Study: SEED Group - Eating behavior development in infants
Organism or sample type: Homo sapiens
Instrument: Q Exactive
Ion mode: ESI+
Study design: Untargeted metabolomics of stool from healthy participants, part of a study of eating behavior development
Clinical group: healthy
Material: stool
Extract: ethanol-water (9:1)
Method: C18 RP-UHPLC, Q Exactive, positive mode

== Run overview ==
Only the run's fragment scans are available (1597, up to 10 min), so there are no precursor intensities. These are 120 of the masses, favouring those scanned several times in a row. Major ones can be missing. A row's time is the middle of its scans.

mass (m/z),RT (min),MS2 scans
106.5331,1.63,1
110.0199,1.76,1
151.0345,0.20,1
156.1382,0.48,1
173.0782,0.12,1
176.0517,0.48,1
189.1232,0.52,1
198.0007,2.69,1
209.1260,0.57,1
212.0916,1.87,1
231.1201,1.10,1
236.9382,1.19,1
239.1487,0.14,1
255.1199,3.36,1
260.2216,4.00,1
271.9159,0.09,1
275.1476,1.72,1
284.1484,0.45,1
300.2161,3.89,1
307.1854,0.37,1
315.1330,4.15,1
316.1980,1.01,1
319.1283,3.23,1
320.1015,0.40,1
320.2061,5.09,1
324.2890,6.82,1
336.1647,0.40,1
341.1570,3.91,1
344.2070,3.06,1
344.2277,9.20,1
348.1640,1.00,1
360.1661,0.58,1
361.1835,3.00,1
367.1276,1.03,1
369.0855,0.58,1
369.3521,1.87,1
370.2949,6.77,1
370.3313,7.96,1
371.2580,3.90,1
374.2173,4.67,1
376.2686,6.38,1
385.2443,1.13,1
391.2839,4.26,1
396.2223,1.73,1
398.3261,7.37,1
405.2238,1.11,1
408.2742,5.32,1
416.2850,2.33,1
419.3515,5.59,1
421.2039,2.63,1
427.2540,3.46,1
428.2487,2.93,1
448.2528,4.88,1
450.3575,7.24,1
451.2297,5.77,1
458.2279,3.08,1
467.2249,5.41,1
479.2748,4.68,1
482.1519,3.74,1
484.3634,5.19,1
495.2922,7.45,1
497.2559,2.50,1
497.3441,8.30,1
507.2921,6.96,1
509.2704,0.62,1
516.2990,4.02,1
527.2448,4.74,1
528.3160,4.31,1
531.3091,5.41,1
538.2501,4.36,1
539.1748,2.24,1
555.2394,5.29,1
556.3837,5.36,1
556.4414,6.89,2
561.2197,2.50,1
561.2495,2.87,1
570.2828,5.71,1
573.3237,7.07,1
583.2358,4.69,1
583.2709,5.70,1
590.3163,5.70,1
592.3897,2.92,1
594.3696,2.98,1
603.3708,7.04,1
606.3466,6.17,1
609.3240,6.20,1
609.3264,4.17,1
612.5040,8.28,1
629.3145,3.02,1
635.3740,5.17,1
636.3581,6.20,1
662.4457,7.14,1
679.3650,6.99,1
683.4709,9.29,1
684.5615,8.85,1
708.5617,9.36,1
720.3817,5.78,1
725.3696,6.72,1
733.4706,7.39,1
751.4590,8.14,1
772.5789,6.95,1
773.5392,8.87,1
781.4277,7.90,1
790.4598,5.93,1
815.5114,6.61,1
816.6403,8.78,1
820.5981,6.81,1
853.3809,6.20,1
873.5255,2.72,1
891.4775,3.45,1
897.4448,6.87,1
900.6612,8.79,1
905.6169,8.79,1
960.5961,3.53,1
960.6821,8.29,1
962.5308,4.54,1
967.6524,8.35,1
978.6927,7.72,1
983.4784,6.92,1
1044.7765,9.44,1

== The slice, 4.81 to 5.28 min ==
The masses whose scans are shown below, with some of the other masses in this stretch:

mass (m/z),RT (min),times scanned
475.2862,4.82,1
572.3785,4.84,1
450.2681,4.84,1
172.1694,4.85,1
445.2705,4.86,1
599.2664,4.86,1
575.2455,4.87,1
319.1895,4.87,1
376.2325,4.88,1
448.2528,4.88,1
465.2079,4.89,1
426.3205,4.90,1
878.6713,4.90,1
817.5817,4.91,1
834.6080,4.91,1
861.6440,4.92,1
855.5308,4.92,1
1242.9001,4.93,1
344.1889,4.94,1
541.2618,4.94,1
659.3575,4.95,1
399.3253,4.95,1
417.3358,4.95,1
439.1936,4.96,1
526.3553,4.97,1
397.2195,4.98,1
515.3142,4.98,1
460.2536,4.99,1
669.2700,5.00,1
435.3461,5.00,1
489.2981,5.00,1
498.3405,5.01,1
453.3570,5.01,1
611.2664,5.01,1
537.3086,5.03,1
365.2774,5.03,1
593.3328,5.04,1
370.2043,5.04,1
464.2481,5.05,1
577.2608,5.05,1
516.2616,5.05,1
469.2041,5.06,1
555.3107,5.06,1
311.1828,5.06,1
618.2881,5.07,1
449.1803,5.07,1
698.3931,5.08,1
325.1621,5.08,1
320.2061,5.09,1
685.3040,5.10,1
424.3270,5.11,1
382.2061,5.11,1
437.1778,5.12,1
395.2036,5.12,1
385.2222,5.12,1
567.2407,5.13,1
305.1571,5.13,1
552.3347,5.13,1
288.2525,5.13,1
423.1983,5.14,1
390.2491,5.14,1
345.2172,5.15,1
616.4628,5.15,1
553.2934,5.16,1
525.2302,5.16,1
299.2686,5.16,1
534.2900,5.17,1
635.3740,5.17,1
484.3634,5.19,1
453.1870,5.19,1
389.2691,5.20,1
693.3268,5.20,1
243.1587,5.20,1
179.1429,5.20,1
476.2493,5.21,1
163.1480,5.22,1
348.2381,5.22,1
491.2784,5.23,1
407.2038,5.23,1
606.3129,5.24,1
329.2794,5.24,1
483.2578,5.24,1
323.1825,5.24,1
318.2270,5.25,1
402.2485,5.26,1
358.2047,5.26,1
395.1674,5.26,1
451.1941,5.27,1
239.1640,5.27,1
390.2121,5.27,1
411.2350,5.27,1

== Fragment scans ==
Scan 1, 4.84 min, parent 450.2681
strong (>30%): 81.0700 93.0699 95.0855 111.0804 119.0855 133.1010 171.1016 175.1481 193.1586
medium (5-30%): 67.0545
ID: Likely formula C21H36O9 ([M+NH4]+, ion C21H40NO9+).
Assigned peaks: 193.1586 C13H21O+; 175.1481 C13H19+; 171.1016 C9H15O3+; 119.0855 C9H11+; 111.0804 C7H11O+; 95.0855 C7H11+; 93.0699 C7H9+; 81.0700 C6H9+; 67.0545 C5H7+

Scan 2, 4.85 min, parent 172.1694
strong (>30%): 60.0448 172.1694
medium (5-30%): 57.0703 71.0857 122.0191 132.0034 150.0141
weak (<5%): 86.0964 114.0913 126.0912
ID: Likely formula C10H21NO ([M+H]+, ion C10H22NO+).
Assigned peaks: 172.1694 precursor; 114.0913 C6H12NO+ loss of C4H10; 86.0964 C5H12N+ loss of C5H10O; 71.0857 C5H11+ loss of C5H11NO; 60.0448 C2H6NO+ loss of C8H16; 57.0703 C4H9+ loss of C6H13NO

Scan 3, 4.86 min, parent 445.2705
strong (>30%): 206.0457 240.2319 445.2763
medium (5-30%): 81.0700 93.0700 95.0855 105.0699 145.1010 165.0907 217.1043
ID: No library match. No confident formula. Fragments with one fitting formula: 145.1010 C11H13+, 105.0699 C8H9+, 95.0855 C7H11+, 93.0700 C7H9+, 81.0700 C6H9+.

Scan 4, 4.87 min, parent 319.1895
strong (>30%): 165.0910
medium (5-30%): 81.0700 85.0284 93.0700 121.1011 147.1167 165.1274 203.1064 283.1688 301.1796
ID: Composition C19H27O4+; not identified further.
Assigned peaks: 301.1796 C19H25O3+ loss of H2O; 283.1688 C19H23O2+ loss of 2 H2O; 203.1064 C13H15O2+ loss of C6H12O2; 165.1274 C11H17O+ loss of C8H10O3; 165.0910 C10H13O2+ loss of C9H14O2; 147.1167 C11H15+ loss of C8H12O4; 121.1011 C9H13+ loss of C10H14O4; 93.0700 C7H9+; 85.0284 C4H5O2+; 81.0700 C6H9+

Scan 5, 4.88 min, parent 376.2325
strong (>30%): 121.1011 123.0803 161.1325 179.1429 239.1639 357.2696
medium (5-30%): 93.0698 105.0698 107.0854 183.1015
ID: Likely formula C18H30O7 ([M+NH4]+, ion C18H34NO7+).
Assigned peaks: 239.1639 C14H23O3+ loss of C4H11NO4; 183.1015 C10H15O3+ loss of C8H19NO4; 179.1429 C12H19O+ loss of C6H15NO6; 161.1325 C12H17+; 123.0803 C8H11O+; 121.1011 C9H13+; 107.0854 C8H11+; 105.0698 C8H9+; 93.0698 C7H9+

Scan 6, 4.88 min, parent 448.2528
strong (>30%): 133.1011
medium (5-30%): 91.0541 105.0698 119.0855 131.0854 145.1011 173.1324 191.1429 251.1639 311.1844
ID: Likely formula C21H34O9 ([M+NH4]+, ion C21H38NO9+).
Assigned peaks: 311.1844 C17H27O5+ loss of C4H11NO4; 251.1639 C15H23O3+ loss of C6H15NO6; 191.1429 C13H19O+; 173.1324 C13H17+; 145.1011 C11H13+; 131.0854 C10H11+; 119.0855 C9H11+; 105.0698 C8H9+; 91.0541 C7H7+

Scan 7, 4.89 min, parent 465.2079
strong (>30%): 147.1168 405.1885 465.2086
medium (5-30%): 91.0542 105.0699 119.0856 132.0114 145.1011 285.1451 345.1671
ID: Likely formula C22H34O9 ([M+Na]+, ion C22H34NaO9+).
Assigned peaks: 465.2086 precursor; 405.1885 C20H30NaO7+ loss of C2H4O2; 345.1671 C18H26NaO5+ loss of C4H8O4; 285.1451 C16H22NaO3+ loss of C6H12O6; 147.1168 C11H15+; 145.1011 C11H13+; 119.0856 C9H11+; 105.0699 C8H9+; 91.0542 C7H7+

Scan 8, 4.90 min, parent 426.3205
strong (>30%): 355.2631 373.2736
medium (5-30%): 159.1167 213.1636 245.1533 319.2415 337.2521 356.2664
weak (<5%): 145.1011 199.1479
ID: C24H40O5, seen as [M+NH4]+. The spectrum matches cholic acid, CC(CCC(=O)O)C1CCC2C3C(O)CC4CC(O)CCC4(C)C3CC(O)C12C (MSI level 2).
Assigned peaks: 373.2736 C24H37O3+ loss of 2 H2O + NH3; 355.2631 C24H35O2+; 337.2521 C24H33O+; 213.1636 C16H21+; 199.1479 C15H19+; 159.1167 C12H15+; 145.1011 C11H13+

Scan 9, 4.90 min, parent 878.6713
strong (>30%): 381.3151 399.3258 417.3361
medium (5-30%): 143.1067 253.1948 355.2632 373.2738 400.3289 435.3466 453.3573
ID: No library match. No confident formula. Fragments with one fitting formula: 143.1067 C8H15O2+.

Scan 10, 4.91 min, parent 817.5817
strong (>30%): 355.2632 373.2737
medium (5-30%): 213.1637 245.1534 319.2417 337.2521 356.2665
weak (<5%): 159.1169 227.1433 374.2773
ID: Elutes with scan 8, and together they fit one molecule, C24H40O5, as [M+NH4]+ there and [2M+H]+ here. So this ion is probably C48H81O10+.
Assigned peaks: 373.2737 C24H37O3+; 355.2632 C24H35O2+; 337.2521 C24H33O+; 319.2417 C24H31+; 245.1534 C16H21O2+; 213.1637 C16H21+; 159.1169 C12H15+

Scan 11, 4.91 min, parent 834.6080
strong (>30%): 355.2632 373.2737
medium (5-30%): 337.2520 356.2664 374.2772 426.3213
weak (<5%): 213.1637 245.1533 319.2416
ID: Comes out with scan 8, and together they fit one molecule, C24H40O5, as [M+NH4]+ there and [2M+NH4]+ here. The ion is then C48H84NO10+.
Assigned peaks: 426.3213 C24H44NO5+; 373.2737 C24H37O3+; 355.2632 C24H35O2+; 337.2520 C24H33O+; 319.2416 C24H31+; 245.1533 C16H21O2+

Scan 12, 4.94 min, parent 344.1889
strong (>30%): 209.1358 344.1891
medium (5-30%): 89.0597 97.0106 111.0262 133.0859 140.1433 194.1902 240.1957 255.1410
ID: Composition C17H30NO4S+; not identified further. Likely class: Carboxylic acids and derivatives.
Assigned peaks: 344.1891 precursor; 255.1410 C14H23O2S+ loss of C3H7NO2; 240.1957 C14H26NO2+ loss of C3H4O2S; 209.1358 C13H21S+ loss of C4H9NO4; 194.1902 C13H24N+ loss of C4H6O4S; 140.1433 C9H18N+; 111.0262 C6H7S+; 97.0106 C5H5S+

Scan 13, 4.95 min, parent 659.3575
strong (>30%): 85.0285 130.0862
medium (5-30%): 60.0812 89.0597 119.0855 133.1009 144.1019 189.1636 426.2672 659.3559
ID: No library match. No confident formula. Fragments with one fitting formula: 144.1019 C7H14NO2+, 130.0862 C6H12NO2+, 119.0855 C9H11+, 89.0597 C4H9O2+, 85.0285 C4H5O2+, 60.0812 C3H10N+. Commonly read as 89.0597 (polyethylene glycol unit), 85.0285 (the acylcarnitine marker), though other structures fit.

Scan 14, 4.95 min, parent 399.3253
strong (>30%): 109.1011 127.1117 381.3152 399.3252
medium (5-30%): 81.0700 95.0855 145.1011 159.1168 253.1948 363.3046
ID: Composition C27H43O2+; not identified further. Likely class: Steroids and steroid derivatives.
Assigned peaks: 399.3252 precursor; 381.3152 C27H41O+ loss of H2O; 363.3046 C27H39+ loss of 2 H2O; 253.1948 C19H25+ loss of C8H18O2; 159.1168 C12H15+; 145.1011 C11H13+; 127.1117 C8H15O+; 109.1011 C8H13+; 95.0855 C7H11+; 81.0700 C6H9+

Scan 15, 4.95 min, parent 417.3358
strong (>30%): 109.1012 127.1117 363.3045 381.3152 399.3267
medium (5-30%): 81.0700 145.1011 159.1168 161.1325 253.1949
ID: Composition C27H45O3+; not identified further.
Assigned peaks: 399.3267 C27H43O2+ loss of H2O; 381.3152 C27H41O+ loss of 2 H2O; 363.3045 C27H39+ loss of 3 H2O; 161.1325 C12H17+; 159.1168 C12H15+; 145.1011 C11H13+; 127.1117 C8H15O+; 109.1012 C8H13+; 81.0700 C6H9+

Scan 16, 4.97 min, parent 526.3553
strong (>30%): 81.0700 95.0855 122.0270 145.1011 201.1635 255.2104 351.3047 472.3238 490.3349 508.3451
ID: Likely formula C29H51NO5S ([M+H]+, ion C29H52NO5S+).
Assigned peaks: 508.3451 C29H50NO4S+ loss of H2O; 490.3349 C29H48NO3S+ loss of 2 H2O; 472.3238 C29H46NO2S+ loss of 3 H2O; 351.3047 C26H39+; 255.2104 C19H27+; 201.1635 C15H21+; 145.1011 C11H13+; 122.0270 C3H8NO2S+; 95.0855 C7H11+; 81.0700 C6H9+

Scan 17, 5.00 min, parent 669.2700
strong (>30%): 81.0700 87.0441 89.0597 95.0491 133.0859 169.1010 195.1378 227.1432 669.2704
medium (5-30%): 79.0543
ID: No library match. Formula candidates: C27H45N2O17+ 0.62; C39H41O10+ 0.30. Under C27H45N2O17+: fragments: 227.1432 C16H19O+, 195.1378 C12H19O2+, 169.1010 C13H13+, 95.0491 C6H7O+, 89.0597 C4H9O2+, 87.0441 C4H7O2+, 81.0700 C6H9+, 79.0543 C6H7+.

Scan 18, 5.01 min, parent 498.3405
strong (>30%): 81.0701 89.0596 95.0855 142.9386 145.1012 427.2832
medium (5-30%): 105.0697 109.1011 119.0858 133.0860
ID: Likely formula C27H44O7 ([M+NH4]+, ion C27H48NO7+). A better scan would help confirm this.
Assigned peaks: 427.2832 C27H39O4+; 145.1012 C11H13+; 119.0858 C9H11+; 109.1011 C8H13+; 105.0697 C8H9+; 95.0855 C7H11+; 81.0701 C6H9+
Structure candidates for C27H44O7 [M+NH4]+, most likely first: CCOC(=O)OC1CCC2(C)C(C1)CC(O)C1C2CC(O)C2(C)C(C(C)CCC(=O)O)CCC12 (26%); CCOC(=O)OC(=O)CCC(C)C1CCC2C3C(O)CC4CC(O)CCC4(C)C3CC(O)C12C (7%); CC(O)C(=O)OC1CCC2(C)C(C1)CC(O)C1C2CC(O)C2(C)C(C(C)CCC(=O)O)CCC12 (in silico) (4%); COC(=O)COC(=O)CCC(C)C1CCC2C3C(O)CC4CC(O)CCC4(C)C3CC(O)C12C (3%); not listed (60%)

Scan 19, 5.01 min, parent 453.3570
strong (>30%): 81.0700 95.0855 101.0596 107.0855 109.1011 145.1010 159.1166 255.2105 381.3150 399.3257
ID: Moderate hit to 5beta-Bufol, CC(CCCC(C)(O)CO)C1CCC2C3C(O)CC4CC(O)CCC4(C)C3CC(O)C12C; C27H48O5 as [M+H]+. The formula is firmer than the structure. Alternative with the same formula: Latimerol (CC(CCCC(CO)CO)C1CCC2C3C(O)CC4CC(O)CCC4(C)C3CC(O)C12C).
Assigned peaks: 399.3257 C27H43O2+ loss of 3 H2O; 381.3150 C27H41O+; 159.1166 C12H15+; 145.1010 C11H13+; 109.1011 C8H13+; 107.0855 C8H11+

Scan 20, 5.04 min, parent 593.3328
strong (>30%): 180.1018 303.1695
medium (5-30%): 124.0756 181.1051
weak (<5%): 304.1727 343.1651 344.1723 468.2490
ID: [M+H]+ of C33H44N4O6, probably Urobilinogen, CCC1=C(C)C(Cc2[nH]c(Cc3[nH]c(CC4NC(=O)C(C)=C4CC)c(C)c3CCC(=O)O)c(CCC(=O)O)c2C)NC1=O. Likely class: Tetrapyrroles and derivatives.
Assigned peaks: 303.1695 C17H23N2O3+; 180.1018 C10H14NO2+; 124.0756 C7H10NO+
Structure candidates for C33H44N4O6 [M+H]+, most likely first: Urobilinogen, CCC1=C(C)C(Cc2[nH]c(Cc3[nH]c(CC4NC(=O)C(C)=C4CC)c(C)c3CCC(=O)O)c(CCC(=O)O)c2C)NC1=O (70%); CCC1=C(C)C(Cc2[nH]c(Cc3[nH]c(CC4NC(=O)C(CC)=C4C)c(C)c3CCC(=O)O)c(CCC(=O)O)c2C)NC1=O (6%); not listed (24%)

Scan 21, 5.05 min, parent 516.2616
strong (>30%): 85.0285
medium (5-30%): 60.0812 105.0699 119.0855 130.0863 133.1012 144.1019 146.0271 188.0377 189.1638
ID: Ion formula probably C25H42NO8S+.
Assigned peaks: 189.1638 C14H21+; 188.0377 C7H10NO3S+; 146.0271 C5H8NO2S+; 144.1019 C7H14NO2+; 130.0863 C6H12NO2+; 119.0855 C9H11+; 105.0699 C8H9+; 85.0285 C4H5O2+; 60.0812 C3H10N+

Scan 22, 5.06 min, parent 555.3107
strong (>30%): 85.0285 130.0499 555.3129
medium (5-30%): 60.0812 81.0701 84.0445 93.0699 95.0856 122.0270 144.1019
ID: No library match. Formula candidates: C28H47N2O7S+ 0.13. Fragments with one fitting formula: 144.1019 C7H14NO2+, 130.0499 C5H8NO3+, 95.0856 C7H11+, 93.0699 C7H9+, 85.0285 C4H5O2+, 84.0445 C4H6NO+, 81.0701 C6H9+, 60.0812 C3H10N+. Commonly read as 85.0285 (the acylcarnitine marker), 84.0445 (glutamate or glutamine fragment), though other structures fit.

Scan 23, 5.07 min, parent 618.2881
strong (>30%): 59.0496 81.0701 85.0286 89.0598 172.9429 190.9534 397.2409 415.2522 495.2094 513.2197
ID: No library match. No confident formula. Fragments with one fitting formula: 89.0598 C4H9O2+, 85.0286 C4H5O2+, 81.0701 C6H9+, 59.0496 C3H7O+. Commonly read as 89.0598 (polyethylene glycol unit), though other structures fit.

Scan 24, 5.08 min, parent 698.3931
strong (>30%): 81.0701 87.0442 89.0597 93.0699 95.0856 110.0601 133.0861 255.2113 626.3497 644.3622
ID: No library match. Formula candidates: C32H60NO15+ 0.29. Mass differences fit 3 H2O to 644.3622. Fragments with one fitting formula: 110.0601 C6H8NO+, 95.0856 C7H11+, 93.0699 C7H9+, 89.0597 C4H9O2+, 87.0442 C4H7O2+, 81.0701 C6H9+. Commonly read as 89.0597 (polyethylene glycol unit), though other structures fit.

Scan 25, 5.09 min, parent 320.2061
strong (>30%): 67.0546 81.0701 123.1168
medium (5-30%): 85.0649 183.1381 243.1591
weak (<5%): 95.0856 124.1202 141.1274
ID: Composition C15H30NO6+; not identified further.
Assigned peaks: 243.1591 C13H23O4+ loss of C2H7NO2; 183.1381 C11H19O2+ loss of C4H11NO4; 141.1274 C9H17O+ loss of C6H13NO5; 123.1168 C9H15+ loss of C6H15NO6; 85.0649 C5H9O+; 81.0701 C6H9+; 67.0546 C5H7+

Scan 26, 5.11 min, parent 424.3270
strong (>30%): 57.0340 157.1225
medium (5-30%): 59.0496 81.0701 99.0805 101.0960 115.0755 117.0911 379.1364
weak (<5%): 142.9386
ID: Tentatively C=CCOCC(C)OCC(C)OCC(C)OCC(C)OCC(C)OCC(C)O (C21H42O7, [M+NH4]+).
Assigned peaks: 157.1225 C9H17O2+; 117.0911 C6H13O2+; 115.0755 C6H11O2+; 101.0960 C6H13O+; 99.0805 C6H11O+; 81.0701 C6H9+; 59.0496 C3H7O+; 57.0340 C3H5O+
Structure candidates for C21H42O7 [M+NH4]+, most likely first: C=CCOCC(C)OCC(C)OCC(C)OCC(C)OCC(C)OCC(C)O (59%); C=CCOC(C)COC(C)COC(C)COC(C)COC(C)COC(C)CO (in silico) (3%); not listed (38%)

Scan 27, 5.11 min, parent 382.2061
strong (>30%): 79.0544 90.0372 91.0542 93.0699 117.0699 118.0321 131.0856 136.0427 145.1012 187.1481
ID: Likely formula C20H31NO4S ([M+H]+, ion C20H32NO4S+).
Assigned peaks: 187.1481 C14H19+ loss of C6H13NO4S; 145.1012 C11H13+; 136.0427 C4H10NO2S+; 131.0856 C10H11+; 118.0321 C4H8NOS+; 117.0699 C9H9+; 93.0699 C7H9+; 91.0542 C7H7+; 90.0372 C3H8NS+; 79.0544 C6H7+

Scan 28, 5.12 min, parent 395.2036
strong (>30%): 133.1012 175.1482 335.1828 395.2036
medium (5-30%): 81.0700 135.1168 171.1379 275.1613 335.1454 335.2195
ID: Likely formula C19H32O7 ([M+Na]+, ion C19H32NaO7+).
Assigned peaks: 395.2036 precursor; 335.1828 C17H28NaO5+ loss of C2H4O2; 335.1454 C16H24NaO6+ loss of C3H8O; 275.1613 C15H24NaO3+ loss of C4H8O4; 175.1482 C13H19+; 171.1379 C10H19O2+; 135.1168 C10H15+; 81.0700 C6H9+

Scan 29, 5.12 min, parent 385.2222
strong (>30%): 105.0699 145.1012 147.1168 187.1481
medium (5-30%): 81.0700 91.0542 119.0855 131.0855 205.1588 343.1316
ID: Likely formula C20H32O7 ([M+H]+, ion C20H33O7+).
Assigned peaks: 205.1588 C14H21O+ loss of C6H12O6; 187.1481 C14H19+ loss of C6H14O7; 147.1168 C11H15+; 145.1012 C11H13+; 131.0855 C10H11+; 119.0855 C9H11+; 105.0699 C8H9+; 91.0542 C7H7+; 81.0700 C6H9+

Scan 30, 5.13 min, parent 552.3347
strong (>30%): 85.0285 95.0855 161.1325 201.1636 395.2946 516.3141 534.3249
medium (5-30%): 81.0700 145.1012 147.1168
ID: Likely formula C30H49NO6S ([M+H]+, ion C30H50NO6S+).
Assigned peaks: 534.3249 C30H48NO5S+ loss of H2O; 516.3141 C30H46NO4S+ loss of 2 H2O; 395.2946 C27H39O2+; 201.1636 C15H21+; 161.1325 C12H17+; 147.1168 C11H15+; 145.1012 C11H13+; 95.0855 C7H11+; 85.0285 C4H5O2+; 81.0700 C6H9+

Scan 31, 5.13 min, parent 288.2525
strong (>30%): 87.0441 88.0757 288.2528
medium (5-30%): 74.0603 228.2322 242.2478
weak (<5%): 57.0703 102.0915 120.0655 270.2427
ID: Likely formula C16H33NO3 ([M+H]+, ion C16H34NO3+).
Assigned peaks: 288.2528 precursor; 270.2427 C16H32NO2+ loss of H2O; 242.2478 C15H32NO+ loss of CH2O2; 228.2322 C14H30NO+ loss of C2H4O2; 120.0655 C4H10NO3+ loss of C12H24; 102.0915 C5H12NO+ loss of C11H22O2; 88.0757 C4H10NO+; 87.0441 C4H7O2+; 74.0603 C3H8NO+; 57.0703 C4H9+
Structure candidates for C16H33NO3 [M+H]+, most likely first: 2-(dodecylamino)-4-hydroxybutanoic acid, CCCCCCCCCCCCNC(CCO)C(=O)O (7%); 2-(dodecylamino)-3-hydroxybutanoic acid, CCCCCCCCCCCCNC(C(=O)O)C(C)O (6%); 4-[dodecyl(hydroxy)amino]butanoic acid, CCCCCCCCCCCCN(O)CCCC(=O)O (4%); not listed (83%)

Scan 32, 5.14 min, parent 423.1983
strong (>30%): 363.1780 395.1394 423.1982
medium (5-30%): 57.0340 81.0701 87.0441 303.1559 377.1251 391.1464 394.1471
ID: Likely formula C20H32O8 ([M+Na]+, ion C20H32NaO8+).
Assigned peaks: 423.1982 precursor; 363.1780 C18H28NaO6+ loss of C2H4O2; 303.1559 C16H24NaO4+ loss of C4H8O4; 87.0441 C4H7O2+; 81.0701 C6H9+; 57.0340 C3H5O+

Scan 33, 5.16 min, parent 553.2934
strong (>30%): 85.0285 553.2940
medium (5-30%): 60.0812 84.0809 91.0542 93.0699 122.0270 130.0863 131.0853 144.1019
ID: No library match. Formula candidates: C28H45N2O7S+ 0.51. Under C28H45N2O7S+: assigned product ions: 144.1019 C7H14NO2+, 131.0853 C10H11+, 130.0863 C6H12NO2+, 122.0270 C3H8NO2S+, 93.0699 C7H9+, 91.0542 C7H7+, 85.0285 C4H5O2+, 84.0809 C5H10N+, 60.0812 C3H10N+.

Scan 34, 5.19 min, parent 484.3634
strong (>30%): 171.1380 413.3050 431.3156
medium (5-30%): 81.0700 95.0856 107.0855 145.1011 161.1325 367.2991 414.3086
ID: Likely formula C27H46O6 ([M+NH4]+, ion C27H50NO6+). Likely class: Steroids and steroid derivatives.
Assigned peaks: 431.3156 C27H43O4+ loss of 2 H2O + NH3; 413.3050 C27H41O3+; 367.2991 C26H39O+; 171.1380 C10H19O2+; 161.1325 C12H17+; 145.1011 C11H13+; 107.0855 C8H11+; 95.0856 C7H11+; 81.0700 C6H9+
Structure candidates for C27H46O6 [M+NH4]+, most likely first: CC(CCC(O)C(C)C(=O)O)C1CCC2C3C(O)CC4CC(O)CCC4(C)C3CC(O)C12C (12%); CC(CCCC(C)(O)C(=O)O)C1CCC2C3C(O)CC4CC(O)CCC4(C)C3CC(O)C12C (6%); CC(CCC(O)C(C)C1C(O)CC2C3C(O)CC4CC(O)CCC4(C)C3CCC21C)C(=O)O (3%); not listed (79%)

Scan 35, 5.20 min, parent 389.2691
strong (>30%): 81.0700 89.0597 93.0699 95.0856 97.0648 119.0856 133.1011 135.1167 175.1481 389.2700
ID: Tentatively 7alpha-hydroxy-3-oxochol-4-en-24-oate, CC(CCC(=O)O)C1CCC2C3C(O)CC4=CC(=O)CCC4(C)C3CCC12C or a related isomer (C24H36O4, [M+H]+).
Assigned peaks: 389.2700 precursor; 175.1481 C13H19+; 135.1167 C10H15+; 119.0856 C9H11+; 97.0648 C6H9O+; 95.0856 C7H11+; 93.0699 C7H9+; 81.0700 C6H9+
Structure candidates for C24H36O4 [M+H]+, most likely first: 7alpha-hydroxy-3-oxochol-4-en-24-oate, CC(CCC(=O)O)C1CCC2C3C(O)CC4=CC(=O)CCC4(C)C3CCC12C (13%); not listed (87%)

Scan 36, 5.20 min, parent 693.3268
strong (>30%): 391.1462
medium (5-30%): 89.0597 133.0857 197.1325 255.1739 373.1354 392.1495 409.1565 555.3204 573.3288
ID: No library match. No confident formula. Fragments with one fitting formula: 89.0597 C4H9O2+.

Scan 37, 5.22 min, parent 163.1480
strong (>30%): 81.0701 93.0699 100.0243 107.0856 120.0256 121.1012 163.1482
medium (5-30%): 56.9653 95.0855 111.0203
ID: Composition C12H19+; not identified further.

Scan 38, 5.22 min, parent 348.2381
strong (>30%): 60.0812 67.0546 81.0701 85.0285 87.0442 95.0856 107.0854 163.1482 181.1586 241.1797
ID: CAR 10:0;O2, C17H33NO6, [M+H]+; acylcarnitine by its class-specific fragments. The places of the oxygens and of any double bond are not determined.
Assigned peaks: 241.1797 C14H25O3+ loss of C3H9NO3; 181.1586 C12H21O+ loss of C5H13NO5; 163.1482 C12H19+; 107.0854 C8H11+; 95.0856 C7H11+; 87.0442 C4H7O2+; 85.0285 C4H5O2+; 81.0701 C6H9+; 67.0546 C5H7+; 60.0812 C3H10N+

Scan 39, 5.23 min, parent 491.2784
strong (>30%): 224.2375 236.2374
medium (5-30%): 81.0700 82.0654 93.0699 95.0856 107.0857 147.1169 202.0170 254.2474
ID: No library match. Formula candidates: C23H43N2O7S+ 0.14. Fragments with one fitting formula: 147.1169 C11H15+, 107.0857 C8H11+, 95.0856 C7H11+, 93.0699 C7H9+, 82.0654 C5H8N+, 81.0700 C6H9+.

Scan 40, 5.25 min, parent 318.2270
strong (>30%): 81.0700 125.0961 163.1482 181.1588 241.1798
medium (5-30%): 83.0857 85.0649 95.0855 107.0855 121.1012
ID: Composition C16H32NO5+; not identified further.
Assigned peaks: 241.1798 C14H25O3+ loss of C2H7NO2; 181.1588 C12H21O+ loss of C4H11NO4; 163.1482 C12H19+; 125.0961 C8H13O+ loss of C8H19NO4; 121.1012 C9H13+; 107.0855 C8H11+; 95.0855 C7H11+; 85.0649 C5H9O+; 83.0857 C6H11+; 81.0700 C6H9+

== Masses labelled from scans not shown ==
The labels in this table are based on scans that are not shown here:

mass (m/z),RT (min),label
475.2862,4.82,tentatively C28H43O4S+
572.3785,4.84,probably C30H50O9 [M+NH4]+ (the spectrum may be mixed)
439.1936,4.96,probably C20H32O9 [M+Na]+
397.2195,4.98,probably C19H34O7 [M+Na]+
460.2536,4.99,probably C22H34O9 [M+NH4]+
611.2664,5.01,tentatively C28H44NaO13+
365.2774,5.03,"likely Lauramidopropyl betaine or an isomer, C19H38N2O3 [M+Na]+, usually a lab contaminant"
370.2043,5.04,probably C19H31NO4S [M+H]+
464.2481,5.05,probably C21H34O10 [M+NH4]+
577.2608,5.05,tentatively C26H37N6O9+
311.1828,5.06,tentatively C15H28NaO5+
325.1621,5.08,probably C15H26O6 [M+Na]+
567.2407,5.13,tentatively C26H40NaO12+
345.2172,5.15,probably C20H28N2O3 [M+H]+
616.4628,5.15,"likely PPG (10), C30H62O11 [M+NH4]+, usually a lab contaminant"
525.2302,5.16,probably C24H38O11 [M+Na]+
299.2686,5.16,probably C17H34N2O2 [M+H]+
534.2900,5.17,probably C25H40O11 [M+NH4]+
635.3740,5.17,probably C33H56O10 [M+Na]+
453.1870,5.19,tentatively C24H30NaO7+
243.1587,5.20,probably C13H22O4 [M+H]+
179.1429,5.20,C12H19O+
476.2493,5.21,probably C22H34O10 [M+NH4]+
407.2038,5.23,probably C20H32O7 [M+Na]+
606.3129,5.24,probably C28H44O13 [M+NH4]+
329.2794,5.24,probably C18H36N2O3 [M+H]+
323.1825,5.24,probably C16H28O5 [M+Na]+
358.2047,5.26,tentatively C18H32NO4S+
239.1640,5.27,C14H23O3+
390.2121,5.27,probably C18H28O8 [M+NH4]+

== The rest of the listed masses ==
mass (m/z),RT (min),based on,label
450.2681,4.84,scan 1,probably C21H36O9 [M+NH4]+
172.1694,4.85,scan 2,probably C10H21NO [M+H]+
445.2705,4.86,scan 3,no label
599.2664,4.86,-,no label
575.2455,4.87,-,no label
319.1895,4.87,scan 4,C19H27O4+
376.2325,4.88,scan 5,probably C18H30O7 [M+NH4]+
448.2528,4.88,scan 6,probably C21H34O9 [M+NH4]+
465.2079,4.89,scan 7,probably C22H34O9 [M+Na]+
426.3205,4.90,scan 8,"putatively cholic acid, C24H40O5 [M+NH4]+"
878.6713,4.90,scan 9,no label
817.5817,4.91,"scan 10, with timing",probably [2M+H]+ of the molecule that gives 426.3205 (putatively cholic acid)
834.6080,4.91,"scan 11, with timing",probably [2M+NH4]+ of the molecule that gives 426.3205 (putatively cholic acid)
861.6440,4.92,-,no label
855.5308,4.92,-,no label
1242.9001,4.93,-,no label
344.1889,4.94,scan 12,C17H30NO4S+
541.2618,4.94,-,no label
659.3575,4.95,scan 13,no label
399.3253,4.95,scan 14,C27H43O2+
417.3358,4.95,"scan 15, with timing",probably [M+H-2H2O]+ of the molecule that gives 453.3570 (tentatively 5beta-Bufol or an isomer)
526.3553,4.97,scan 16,probably C29H51NO5S [M+H]+
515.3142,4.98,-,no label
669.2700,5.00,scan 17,no label
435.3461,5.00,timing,probably [M+H-H2O]+ of the molecule that gives 453.3570 (tentatively 5beta-Bufol or an isomer)
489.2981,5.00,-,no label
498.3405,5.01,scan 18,probably C27H44O7 [M+NH4]+
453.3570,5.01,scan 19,"tentatively 5beta-Bufol or an isomer, C27H48O5 [M+H]+"
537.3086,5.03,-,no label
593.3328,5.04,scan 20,"likely Urobilinogen, C33H44N4O6 [M+H]+"
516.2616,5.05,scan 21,tentatively C25H42NO8S+
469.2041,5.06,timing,probably [M+Na]+ of the molecule that gives 464.2481 (C21H34O10)
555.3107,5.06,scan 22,no label
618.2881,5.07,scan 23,no label
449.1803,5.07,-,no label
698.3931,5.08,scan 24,no label
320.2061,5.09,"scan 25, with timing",probably [M+NH4]+ of the molecule that gives 325.1621 (C15H26O6)
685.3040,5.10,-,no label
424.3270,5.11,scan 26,"tentatively C=CCOCC(C)OCC(C)OCC(C)OCC(C)OCC(C)OCC(C)O, C21H42O7 [M+NH4]+, usually a lab contaminant"
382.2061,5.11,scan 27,probably C20H31NO4S [M+H]+
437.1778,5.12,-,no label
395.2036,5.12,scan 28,probably C19H32O7 [M+Na]+
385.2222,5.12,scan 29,probably C20H32O7 [M+H]+
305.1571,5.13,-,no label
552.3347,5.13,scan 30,probably C30H49NO6S [M+H]+
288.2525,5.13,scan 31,probably C16H33NO3 [M+H]+
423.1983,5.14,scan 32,probably C20H32O8 [M+Na]+
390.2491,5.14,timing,probably [M+NH4]+ of the molecule that gives 395.2036 (C19H32O7)
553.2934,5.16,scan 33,no label
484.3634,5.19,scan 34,probably C27H46O6 [M+NH4]+
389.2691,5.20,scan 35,"tentatively 7alpha-hydroxy-3-oxochol-4-en-24-oate or an isomer, C24H36O4 [M+H]+"
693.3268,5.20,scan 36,no label
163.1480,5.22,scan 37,probably C12H19+
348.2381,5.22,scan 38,"CAR 10:0;O2, C17H33NO6 [M+H]+"
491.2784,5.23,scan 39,no label
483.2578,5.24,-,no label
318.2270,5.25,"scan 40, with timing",probably [M+NH4]+ of the molecule that gives 323.1825 (C16H28O5)
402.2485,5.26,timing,probably [M+NH4]+ of the molecule that gives 407.2038 (C20H32O7)
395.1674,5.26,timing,probably [M+Na]+ of the molecule that gives 390.2121 (C18H28O8)
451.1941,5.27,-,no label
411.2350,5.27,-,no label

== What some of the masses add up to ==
- At 4.90 min, 3 masses probably come from one molecule, putatively cholic acid (C24H40O5): 426.3205 [M+NH4]+, 817.5817 [2M+H]+ and 834.6080 [2M+NH4]+.
- At 5.01 min, 3 masses probably come from one molecule, tentatively 5beta-Bufol or an isomer (C27H48O5): 453.3570 [M+H]+, 435.3461 [M+H-H2O]+ and 417.3358 [M+H-2H2O]+.
- At 5.05 min, 2 masses probably come from one molecule, C21H34O10: 464.2481 [M+NH4]+ and 469.2041 [M+Na]+.
- At 5.08 min, 2 masses probably come from one molecule, C15H26O6: 325.1621 [M+Na]+ and 320.2061 [M+NH4]+.
- At 5.12 min, 2 masses probably come from one molecule, C19H32O7: 395.2036 [M+Na]+ and 390.2491 [M+NH4]+.
- At 5.23 min, 2 masses probably come from one molecule, C20H32O7: 407.2038 [M+Na]+ and 402.2485 [M+NH4]+.
- At 5.24 min, 2 masses probably come from one molecule, C16H28O5: 323.1825 [M+Na]+ and 318.2270 [M+NH4]+.
- At 5.27 min, 2 masses probably come from one molecule, C18H28O8: 390.2121 [M+NH4]+ and 395.1674 [M+Na]+.